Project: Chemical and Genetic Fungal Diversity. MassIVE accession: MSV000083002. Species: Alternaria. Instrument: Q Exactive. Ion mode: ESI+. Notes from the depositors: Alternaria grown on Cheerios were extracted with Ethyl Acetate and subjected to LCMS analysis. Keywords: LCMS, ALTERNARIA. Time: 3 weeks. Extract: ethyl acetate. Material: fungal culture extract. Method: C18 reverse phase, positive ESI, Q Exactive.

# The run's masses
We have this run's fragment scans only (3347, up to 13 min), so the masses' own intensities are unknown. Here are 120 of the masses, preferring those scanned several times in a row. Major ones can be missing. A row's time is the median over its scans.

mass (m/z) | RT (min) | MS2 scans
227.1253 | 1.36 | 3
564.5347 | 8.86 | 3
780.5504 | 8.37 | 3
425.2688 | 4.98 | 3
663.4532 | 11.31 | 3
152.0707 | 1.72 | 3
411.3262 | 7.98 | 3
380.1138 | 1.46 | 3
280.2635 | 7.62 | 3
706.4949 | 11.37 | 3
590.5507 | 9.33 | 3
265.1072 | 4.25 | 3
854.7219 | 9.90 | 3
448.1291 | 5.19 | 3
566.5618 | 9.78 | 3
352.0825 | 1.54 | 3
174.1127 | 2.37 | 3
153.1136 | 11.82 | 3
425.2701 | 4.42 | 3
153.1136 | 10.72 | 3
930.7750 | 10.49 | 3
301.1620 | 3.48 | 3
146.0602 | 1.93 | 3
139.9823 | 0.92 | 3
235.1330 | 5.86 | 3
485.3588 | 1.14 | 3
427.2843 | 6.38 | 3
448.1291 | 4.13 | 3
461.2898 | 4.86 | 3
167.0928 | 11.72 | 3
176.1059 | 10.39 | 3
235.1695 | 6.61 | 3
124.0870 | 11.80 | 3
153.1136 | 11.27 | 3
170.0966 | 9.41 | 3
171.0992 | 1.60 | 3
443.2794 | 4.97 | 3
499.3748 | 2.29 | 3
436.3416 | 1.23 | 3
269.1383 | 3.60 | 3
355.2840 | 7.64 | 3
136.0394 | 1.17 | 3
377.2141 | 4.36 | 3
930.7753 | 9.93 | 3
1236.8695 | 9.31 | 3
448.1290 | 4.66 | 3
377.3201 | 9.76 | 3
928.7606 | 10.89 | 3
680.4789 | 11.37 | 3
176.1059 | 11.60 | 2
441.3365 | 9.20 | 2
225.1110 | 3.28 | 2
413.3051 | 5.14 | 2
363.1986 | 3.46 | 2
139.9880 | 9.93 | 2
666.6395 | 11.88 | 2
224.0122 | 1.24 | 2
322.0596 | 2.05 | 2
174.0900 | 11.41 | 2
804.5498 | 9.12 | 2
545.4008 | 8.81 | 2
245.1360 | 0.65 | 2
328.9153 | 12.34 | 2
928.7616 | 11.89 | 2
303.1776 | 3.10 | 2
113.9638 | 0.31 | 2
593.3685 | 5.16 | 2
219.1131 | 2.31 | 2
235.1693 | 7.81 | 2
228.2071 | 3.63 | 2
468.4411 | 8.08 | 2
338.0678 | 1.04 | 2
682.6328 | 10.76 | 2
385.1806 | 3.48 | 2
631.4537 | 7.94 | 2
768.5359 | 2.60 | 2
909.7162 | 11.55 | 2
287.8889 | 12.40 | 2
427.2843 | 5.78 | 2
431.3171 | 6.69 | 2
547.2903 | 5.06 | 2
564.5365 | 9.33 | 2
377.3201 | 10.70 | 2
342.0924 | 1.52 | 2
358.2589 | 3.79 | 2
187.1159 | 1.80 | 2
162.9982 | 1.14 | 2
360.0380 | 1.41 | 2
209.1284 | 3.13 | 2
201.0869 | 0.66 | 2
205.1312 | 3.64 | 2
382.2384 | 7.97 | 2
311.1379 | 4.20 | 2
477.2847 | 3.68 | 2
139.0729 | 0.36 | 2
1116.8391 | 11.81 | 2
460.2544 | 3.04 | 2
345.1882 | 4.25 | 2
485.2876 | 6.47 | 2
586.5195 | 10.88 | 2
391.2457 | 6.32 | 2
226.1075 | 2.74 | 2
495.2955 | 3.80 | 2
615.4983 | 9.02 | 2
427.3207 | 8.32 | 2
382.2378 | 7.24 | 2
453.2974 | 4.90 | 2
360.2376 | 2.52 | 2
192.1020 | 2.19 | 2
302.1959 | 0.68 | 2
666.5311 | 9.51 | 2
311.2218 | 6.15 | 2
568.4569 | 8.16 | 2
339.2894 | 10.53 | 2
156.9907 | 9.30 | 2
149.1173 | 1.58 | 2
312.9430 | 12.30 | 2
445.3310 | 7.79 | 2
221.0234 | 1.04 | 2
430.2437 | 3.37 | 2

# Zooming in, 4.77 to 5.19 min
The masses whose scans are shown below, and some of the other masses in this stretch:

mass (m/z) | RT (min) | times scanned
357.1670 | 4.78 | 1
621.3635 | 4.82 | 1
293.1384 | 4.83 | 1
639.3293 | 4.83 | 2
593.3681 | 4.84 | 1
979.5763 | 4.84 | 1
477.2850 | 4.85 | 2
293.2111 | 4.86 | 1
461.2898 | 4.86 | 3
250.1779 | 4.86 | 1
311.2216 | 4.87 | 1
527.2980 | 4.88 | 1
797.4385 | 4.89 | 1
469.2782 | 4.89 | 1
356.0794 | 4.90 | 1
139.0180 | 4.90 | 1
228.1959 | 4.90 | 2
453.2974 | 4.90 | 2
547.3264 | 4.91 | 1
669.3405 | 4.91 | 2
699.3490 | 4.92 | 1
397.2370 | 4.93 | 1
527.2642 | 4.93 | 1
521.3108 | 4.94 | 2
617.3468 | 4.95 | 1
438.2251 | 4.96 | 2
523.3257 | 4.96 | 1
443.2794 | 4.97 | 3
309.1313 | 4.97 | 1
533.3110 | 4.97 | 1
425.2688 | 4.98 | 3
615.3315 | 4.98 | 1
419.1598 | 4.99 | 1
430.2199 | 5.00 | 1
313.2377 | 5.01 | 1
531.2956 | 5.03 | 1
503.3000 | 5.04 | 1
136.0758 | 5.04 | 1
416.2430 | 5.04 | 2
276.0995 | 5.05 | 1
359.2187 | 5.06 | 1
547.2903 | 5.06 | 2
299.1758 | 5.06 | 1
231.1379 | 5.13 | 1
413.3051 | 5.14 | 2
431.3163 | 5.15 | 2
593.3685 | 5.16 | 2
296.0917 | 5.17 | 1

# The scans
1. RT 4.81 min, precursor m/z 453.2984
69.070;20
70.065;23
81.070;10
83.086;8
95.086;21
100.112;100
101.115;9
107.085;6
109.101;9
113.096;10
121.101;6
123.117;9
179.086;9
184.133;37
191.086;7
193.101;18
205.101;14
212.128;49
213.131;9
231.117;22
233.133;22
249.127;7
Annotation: Fragments with one fitting formula: 123.117 C9H15+, 113.096 C7H13O+, 109.101 C8H13+, 107.085 C8H11+, 100.112 C6H14N+, 95.086 C7H11+, 83.086 C6H11+, 81.070 C6H9+, 70.065 C4H8N+, 69.070 C5H9+. Possible markers: 70.065 (proline immonium).

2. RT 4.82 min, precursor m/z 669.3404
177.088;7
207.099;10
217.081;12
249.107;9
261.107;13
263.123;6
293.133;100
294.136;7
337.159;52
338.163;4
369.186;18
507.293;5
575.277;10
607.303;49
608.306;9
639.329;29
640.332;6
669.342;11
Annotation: Tentative composition C24H46N12NaO9+.
Peaks:
  217.081 C7H10N6NaO+
  249.107 C8H14N6NaO2+
  261.107 C9H14N6NaO2+
  263.123 C9H16N6NaO2+
  607.303 C22H40N12NaO7+ (C2H6O2 lost)
  639.329 C23H44N12NaO8+ (CH2O lost)
  669.342 C24H46N12NaO9+ (precursor)
Chance of each structure for C24H46N12O9 [M+Na]+:
  0.18 COCN(COC)c1nc(NCOCNc2nc(N(COC)COC)nc(N(COC)COC)n2)nc(N(COC)COC)n1
  0.82 something else

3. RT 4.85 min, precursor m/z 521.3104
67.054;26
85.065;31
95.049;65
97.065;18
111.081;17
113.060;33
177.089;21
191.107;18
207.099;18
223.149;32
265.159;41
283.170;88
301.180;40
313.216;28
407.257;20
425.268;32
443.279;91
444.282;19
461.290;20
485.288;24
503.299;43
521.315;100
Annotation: Mass differences fit C2H4O2 to 461.290. Fragments with one fitting formula: 113.060 C6H9O2+, 111.081 C7H11O+, 97.065 C6H9O+, 95.049 C6H7O+, 85.065 C5H9O+, 67.054 C5H7+.

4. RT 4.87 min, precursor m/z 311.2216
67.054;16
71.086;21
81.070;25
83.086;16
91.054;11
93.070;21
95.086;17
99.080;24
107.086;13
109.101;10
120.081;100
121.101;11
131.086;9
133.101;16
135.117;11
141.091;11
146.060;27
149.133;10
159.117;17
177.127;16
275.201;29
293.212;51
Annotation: Mass differences fit H2O to 293.212, 2 H2O to 275.201. Fragments with one fitting formula: 149.133 C11H17+, 141.091 C8H13O2+, 135.117 C10H15+, 133.101 C10H13+, 120.081 C8H10N+, 109.101 C8H13+, 107.086 C8H11+, 99.080 C6H11O+, 95.086 C7H11+, 93.070 C7H9+, 91.054 C7H7+, 83.086 C6H11+, 81.070 C6H9+, 71.086 C5H11+, 67.054 C5H7+. Possible markers: 120.081 (phenylalanine immonium).

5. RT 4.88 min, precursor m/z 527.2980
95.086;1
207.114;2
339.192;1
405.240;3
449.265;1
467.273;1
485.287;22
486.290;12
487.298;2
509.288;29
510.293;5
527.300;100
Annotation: C29H44NaO7+; most likely C29H44O7 as [M+Na]+. No structure assigned.
Peaks:
  95.086 C7H11+
  405.240 C25H34NaO3+
  449.265 C27H38NaO4+ (C2H6O3 lost)
  485.287 C27H42NaO6+ (C2H2O lost)
  509.288 C29H42NaO6+ (H2O lost)
  527.300 C29H44NaO7+ (precursor)

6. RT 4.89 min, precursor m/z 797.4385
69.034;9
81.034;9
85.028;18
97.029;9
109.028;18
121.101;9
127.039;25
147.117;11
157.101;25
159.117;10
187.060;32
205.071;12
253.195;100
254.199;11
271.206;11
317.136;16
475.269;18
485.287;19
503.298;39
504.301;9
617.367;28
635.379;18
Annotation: Fragments with one fitting formula: 159.117 C12H15+, 157.101 C12H13+, 147.117 C11H15+, 127.039 C6H7O3+, 109.028 C6H5O2+, 97.029 C5H5O2+, 85.028 C4H5O2+, 81.034 C5H5O+, 69.034 C4H5O+.

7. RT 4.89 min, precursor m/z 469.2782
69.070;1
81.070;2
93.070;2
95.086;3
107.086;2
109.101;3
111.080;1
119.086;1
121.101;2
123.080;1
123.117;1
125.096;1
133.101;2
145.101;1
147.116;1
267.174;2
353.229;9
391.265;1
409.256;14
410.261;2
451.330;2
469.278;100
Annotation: Tentative composition C23H42NaO8+.
Peaks:
  69.070 C5H9+
  81.070 C6H9+
  93.070 C7H9+
  95.086 C7H11+
  107.086 C8H11+
  109.101 C8H13+
  111.080 C7H11O+
  119.086 C9H11+
  123.080 C8H11O+
  123.117 C9H15+
  125.096 C8H13O+
  133.101 C10H13+
  145.101 C11H13+
  147.116 C11H15+
  353.229 C18H34NaO5+
  409.256 C21H38NaO6+ (C2H4O2 lost)
  469.278 C23H42NaO8+ (precursor)

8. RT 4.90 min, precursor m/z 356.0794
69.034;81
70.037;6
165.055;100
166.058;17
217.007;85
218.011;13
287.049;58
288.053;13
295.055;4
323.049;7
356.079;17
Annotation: Likely metal adduct ion.

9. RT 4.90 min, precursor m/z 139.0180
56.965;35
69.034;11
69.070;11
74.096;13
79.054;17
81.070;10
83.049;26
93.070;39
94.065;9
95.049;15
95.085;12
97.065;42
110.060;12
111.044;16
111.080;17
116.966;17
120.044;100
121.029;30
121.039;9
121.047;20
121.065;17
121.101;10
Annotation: Probably not a sample metabolite as such: calcium adduct ion, CaC4H7N2O+. This scan alone may not settle the call.

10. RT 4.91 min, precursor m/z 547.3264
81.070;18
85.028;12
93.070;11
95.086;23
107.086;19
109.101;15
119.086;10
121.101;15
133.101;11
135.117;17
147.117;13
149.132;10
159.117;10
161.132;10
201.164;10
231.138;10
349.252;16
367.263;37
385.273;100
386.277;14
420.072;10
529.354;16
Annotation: C31H47O8+; most likely C31H46O8 as [M+H]+. No structure assigned.
Peaks:
  81.070 C6H9+
  85.028 C4H5O2+
  93.070 C7H9+
  95.086 C7H11+
  107.086 C8H11+
  109.101 C8H13+
  119.086 C9H11+
  133.101 C10H13+
  135.117 C10H15+
  147.117 C11H15+
  149.132 C11H17+
  159.117 C12H15+
  161.132 C12H17+
  201.164 C15H21+
  231.138 C15H19O2+
  349.252 C25H33O+
  367.263 C25H35O2+
  385.273 C25H37O3+

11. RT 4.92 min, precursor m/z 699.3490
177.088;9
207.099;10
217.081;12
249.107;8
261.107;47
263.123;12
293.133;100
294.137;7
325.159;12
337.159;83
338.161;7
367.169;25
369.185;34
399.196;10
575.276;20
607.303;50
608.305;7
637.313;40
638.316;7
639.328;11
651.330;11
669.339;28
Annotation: Mass differences fit CH2O to 669.339, C2H4O2 to 639.328.

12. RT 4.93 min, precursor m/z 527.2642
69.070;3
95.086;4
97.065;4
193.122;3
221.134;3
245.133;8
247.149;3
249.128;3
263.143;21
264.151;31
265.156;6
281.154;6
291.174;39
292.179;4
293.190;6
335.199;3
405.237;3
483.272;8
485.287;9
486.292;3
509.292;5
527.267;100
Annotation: Tentative composition C30H39O8+. Another ion of the same compound would help confirm this.
Peaks:
  69.070 C5H9+
  95.086 C7H11+
  97.065 C6H9O+
  193.122 C12H17O2+
  245.133 C19H17+
  247.149 C19H19+
  249.128 C18H17O+
  263.143 C19H19O+
  264.151 C19H20O+•
  281.154 C19H21O2+
  291.174 C21H23O+
  293.190 C21H25O+
  527.267 C30H39O8+ (precursor)

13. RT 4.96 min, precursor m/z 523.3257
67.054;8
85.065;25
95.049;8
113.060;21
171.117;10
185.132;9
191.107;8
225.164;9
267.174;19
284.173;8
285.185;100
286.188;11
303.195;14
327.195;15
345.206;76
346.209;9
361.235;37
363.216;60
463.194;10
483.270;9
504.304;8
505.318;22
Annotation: C29H47O8+; most likely C29H46O8 as [M+H]+. No structure assigned.
Peaks:
  67.054 C5H7+
  85.065 C5H9O+
  95.049 C6H7O+
  113.060 C6H9O2+
  171.117 C13H15+
  185.132 C14H17+
  191.107 C12H15O2+
  225.164 C17H21+
  267.174 C19H23O+
  285.185 C19H25O2+
  303.195 C19H27O3+
  345.206 C21H29O4+
  363.216 C21H31O5+

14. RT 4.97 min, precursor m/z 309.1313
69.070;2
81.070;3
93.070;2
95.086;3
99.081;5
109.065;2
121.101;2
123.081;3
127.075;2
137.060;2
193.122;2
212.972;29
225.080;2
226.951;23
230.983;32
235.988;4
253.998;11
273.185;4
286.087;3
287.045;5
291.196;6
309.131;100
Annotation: Tentative composition C14H22NaO6+. This scan alone may not settle the call.

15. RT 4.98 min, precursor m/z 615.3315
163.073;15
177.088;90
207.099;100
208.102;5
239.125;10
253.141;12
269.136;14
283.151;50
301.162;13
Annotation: Not annotated.

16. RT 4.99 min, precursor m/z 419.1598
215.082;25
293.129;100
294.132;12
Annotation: Ranked ion formulas (unconfirmed): C16H27N4O7S+ 0.21.

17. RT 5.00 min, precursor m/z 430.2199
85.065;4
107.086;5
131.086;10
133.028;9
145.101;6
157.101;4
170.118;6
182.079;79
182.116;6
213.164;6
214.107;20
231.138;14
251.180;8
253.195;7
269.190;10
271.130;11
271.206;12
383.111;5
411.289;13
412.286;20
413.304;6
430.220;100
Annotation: Tentatively Berkedrimane B, CC(=O)NC(C(=O)OC1CCC(C)(C)C2CC=C3C(=O)OCC3(O)C12C)C(C)C or a related isomer (C22H33NO6, [M+Na]+).
Peaks:
  85.065 C5H9O+
  107.086 C8H11+
  131.086 C10H11+
  133.028 C8H5O2+
  145.101 C11H13+
  157.101 C12H13+
  170.118 C9H16NO2+
  182.079 C7H13NNaO3+
  182.116 C8H17NNaO2+
  213.164 C16H21+
  214.107 C10H16NO4+
  231.138 C15H19O2+
  251.180 C19H23+
  253.195 C19H25+
  269.190 C19H25O+
  271.130 C15H20NaO3+
  271.206 C19H27O+
  430.220 C22H33NNaO6+ (precursor)
Chance of each structure for C22H33NO6 [M+Na]+:
  0.20 Berkedrimane B, CC(=O)NC(C(=O)OC1CCC(C)(C)C2CC=C3C(=O)OCC3(O)C12C)C(C)C
  0.04 Minioluteumide E, CC(=O)NC(C(=O)OC1CC2C(C)(C)CCC(O)C2(C)C2=C1C(=O)OC2)C(C)C
  0.03 Minioluteumide D, CC(=O)NC(C(=O)OC1CCC(C)(C)C2CC(O)C3=C(COC3=O)C12C)C(C)C
  0.73 something else

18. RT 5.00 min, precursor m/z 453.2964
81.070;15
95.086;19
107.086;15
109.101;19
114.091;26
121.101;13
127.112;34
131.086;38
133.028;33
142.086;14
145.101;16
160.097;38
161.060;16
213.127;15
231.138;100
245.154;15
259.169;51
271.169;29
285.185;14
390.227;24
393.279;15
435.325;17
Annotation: C24H41N2O6+; most likely C24H37NO6 as [M+NH4]+. No structure assigned.
Peaks:
  81.070 C6H9+
  95.086 C7H11+
  107.086 C8H11+
  109.101 C8H13+
  114.091 C6H12NO+
  127.112 C8H15O+
  131.086 C10H11+
  133.028 C8H5O2+
  142.086 C7H12NO2+
  145.101 C11H13+
  160.097 C7H14NO3+
  161.060 C10H9O2+
  213.127 C15H17O+
  231.138 C15H19O2+
  245.154 C16H21O2+
  259.169 C17H23O2+
  390.227 C22H32NO5+

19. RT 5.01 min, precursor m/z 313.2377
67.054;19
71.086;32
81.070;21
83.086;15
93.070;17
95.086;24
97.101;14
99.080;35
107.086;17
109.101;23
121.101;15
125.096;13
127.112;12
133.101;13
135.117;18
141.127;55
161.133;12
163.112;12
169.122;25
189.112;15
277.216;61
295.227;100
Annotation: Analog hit: FA 18:2;O3 | [M+H-H2O]+ | delta +2.0157 | +H2. That gives C18H33O4+. Treat the relationship as a lead only.
Peaks:
  67.054 C5H7+
  71.086 C5H11+
  81.070 C6H9+
  83.086 C6H11+
  93.070 C7H9+
  95.086 C7H11+
  97.101 C7H13+
  99.080 C6H11O+
  107.086 C8H11+
  109.101 C8H13+
  125.096 C8H13O+
  127.112 C8H15O+
  133.101 C10H13+
  135.117 C10H15+
  161.133 C12H17+
  163.112 C11H15O+
  277.216 C18H29O2+ (2 H2O lost)
  295.227 C18H31O3+ (H2O lost)

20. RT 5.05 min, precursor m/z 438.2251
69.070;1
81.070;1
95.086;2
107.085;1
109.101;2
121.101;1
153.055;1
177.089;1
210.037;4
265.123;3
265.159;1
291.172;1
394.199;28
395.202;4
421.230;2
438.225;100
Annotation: C24H33NNaO5+; most likely C24H33NO5 as [M+Na]+. No structure assigned.
Peaks:
  69.070 C5H9+
  81.070 C6H9+
  95.086 C7H11+
  107.085 C8H11+
  109.101 C8H13+
  153.055 C8H9O3+
  177.089 C9H14NaO2+
  210.037 C7H9NNaO5+
  265.123 C18H17O2+
  265.159 C19H21O+
  291.172 C19H24NaO+
  394.199 C22H29NNaO4+ (C2H4O lost)
  438.225 C24H33NNaO5+ (precursor)

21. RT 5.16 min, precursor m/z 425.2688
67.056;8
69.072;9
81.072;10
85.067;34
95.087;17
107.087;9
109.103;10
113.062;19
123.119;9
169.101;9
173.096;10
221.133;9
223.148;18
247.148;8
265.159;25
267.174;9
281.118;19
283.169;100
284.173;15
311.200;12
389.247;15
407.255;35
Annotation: Mass differences fit 2 H2O to 389.247. Fragments with one fitting formula: 169.101 C13H13+.

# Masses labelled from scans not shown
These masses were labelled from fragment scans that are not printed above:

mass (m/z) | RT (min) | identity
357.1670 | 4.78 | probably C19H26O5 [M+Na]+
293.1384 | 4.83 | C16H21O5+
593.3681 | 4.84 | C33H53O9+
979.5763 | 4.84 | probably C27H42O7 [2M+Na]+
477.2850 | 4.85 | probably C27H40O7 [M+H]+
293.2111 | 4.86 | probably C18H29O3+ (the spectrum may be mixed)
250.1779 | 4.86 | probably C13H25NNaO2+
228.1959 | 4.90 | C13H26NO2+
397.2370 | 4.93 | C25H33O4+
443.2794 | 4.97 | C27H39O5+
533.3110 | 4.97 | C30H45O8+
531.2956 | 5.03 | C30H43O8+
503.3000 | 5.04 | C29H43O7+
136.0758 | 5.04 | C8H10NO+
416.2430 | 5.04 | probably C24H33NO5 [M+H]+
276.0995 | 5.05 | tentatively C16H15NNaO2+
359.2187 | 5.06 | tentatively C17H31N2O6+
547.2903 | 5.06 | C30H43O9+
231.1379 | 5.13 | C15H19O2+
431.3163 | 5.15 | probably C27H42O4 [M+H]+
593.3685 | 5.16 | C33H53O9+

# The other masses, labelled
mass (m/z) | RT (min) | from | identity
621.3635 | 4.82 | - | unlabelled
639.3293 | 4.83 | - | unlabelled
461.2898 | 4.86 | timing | probably [M+H-H2O]+ of the molecule that gives 979.5763 (C27H42O7)
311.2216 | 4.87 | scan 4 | unlabelled
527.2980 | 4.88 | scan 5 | probably C29H44O7 [M+Na]+
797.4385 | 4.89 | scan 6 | unlabelled
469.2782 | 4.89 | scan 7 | tentatively C23H42NaO8+
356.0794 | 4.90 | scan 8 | probably a metal adduct ion
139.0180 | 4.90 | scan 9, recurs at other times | probably a calcium adduct ion (perhaps background, or a peak's tail)
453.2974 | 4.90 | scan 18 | probably C24H37NO6 [M+NH4]+
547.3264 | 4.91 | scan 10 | probably C31H46O8 [M+H]+
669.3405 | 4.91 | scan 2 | tentatively C24H46N12NaO9+
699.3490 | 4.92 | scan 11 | unlabelled
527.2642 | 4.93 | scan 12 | tentatively C30H39O8+
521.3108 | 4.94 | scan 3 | unlabelled
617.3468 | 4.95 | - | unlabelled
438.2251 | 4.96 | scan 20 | probably C24H33NO5 [M+Na]+
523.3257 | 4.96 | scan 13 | probably C29H46O8 [M+H]+
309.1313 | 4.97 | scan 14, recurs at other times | tentatively C14H22NaO6+ (perhaps background, or a peak's tail)
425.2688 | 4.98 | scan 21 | unlabelled
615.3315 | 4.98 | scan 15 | unlabelled
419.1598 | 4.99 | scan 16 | unlabelled
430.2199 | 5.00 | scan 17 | tentatively Berkedrimane B or an isomer, C22H33NO6 [M+Na]+
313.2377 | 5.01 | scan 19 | C18H33O4+
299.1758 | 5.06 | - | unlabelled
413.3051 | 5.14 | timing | probably [M+H-H2O]+ of the molecule that gives 431.3163 (C27H42O4)
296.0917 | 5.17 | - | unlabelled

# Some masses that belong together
- At 4.84 min, 2 masses probably come from one molecule, C27H42O7: 979.5763 [2M+Na]+ and 461.2898 [M+H-H2O]+.
- At 5.15 min, 2 masses probably come from one molecule, C27H42O4: 431.3163 [M+H]+ and 413.3051 [M+H-H2O]+.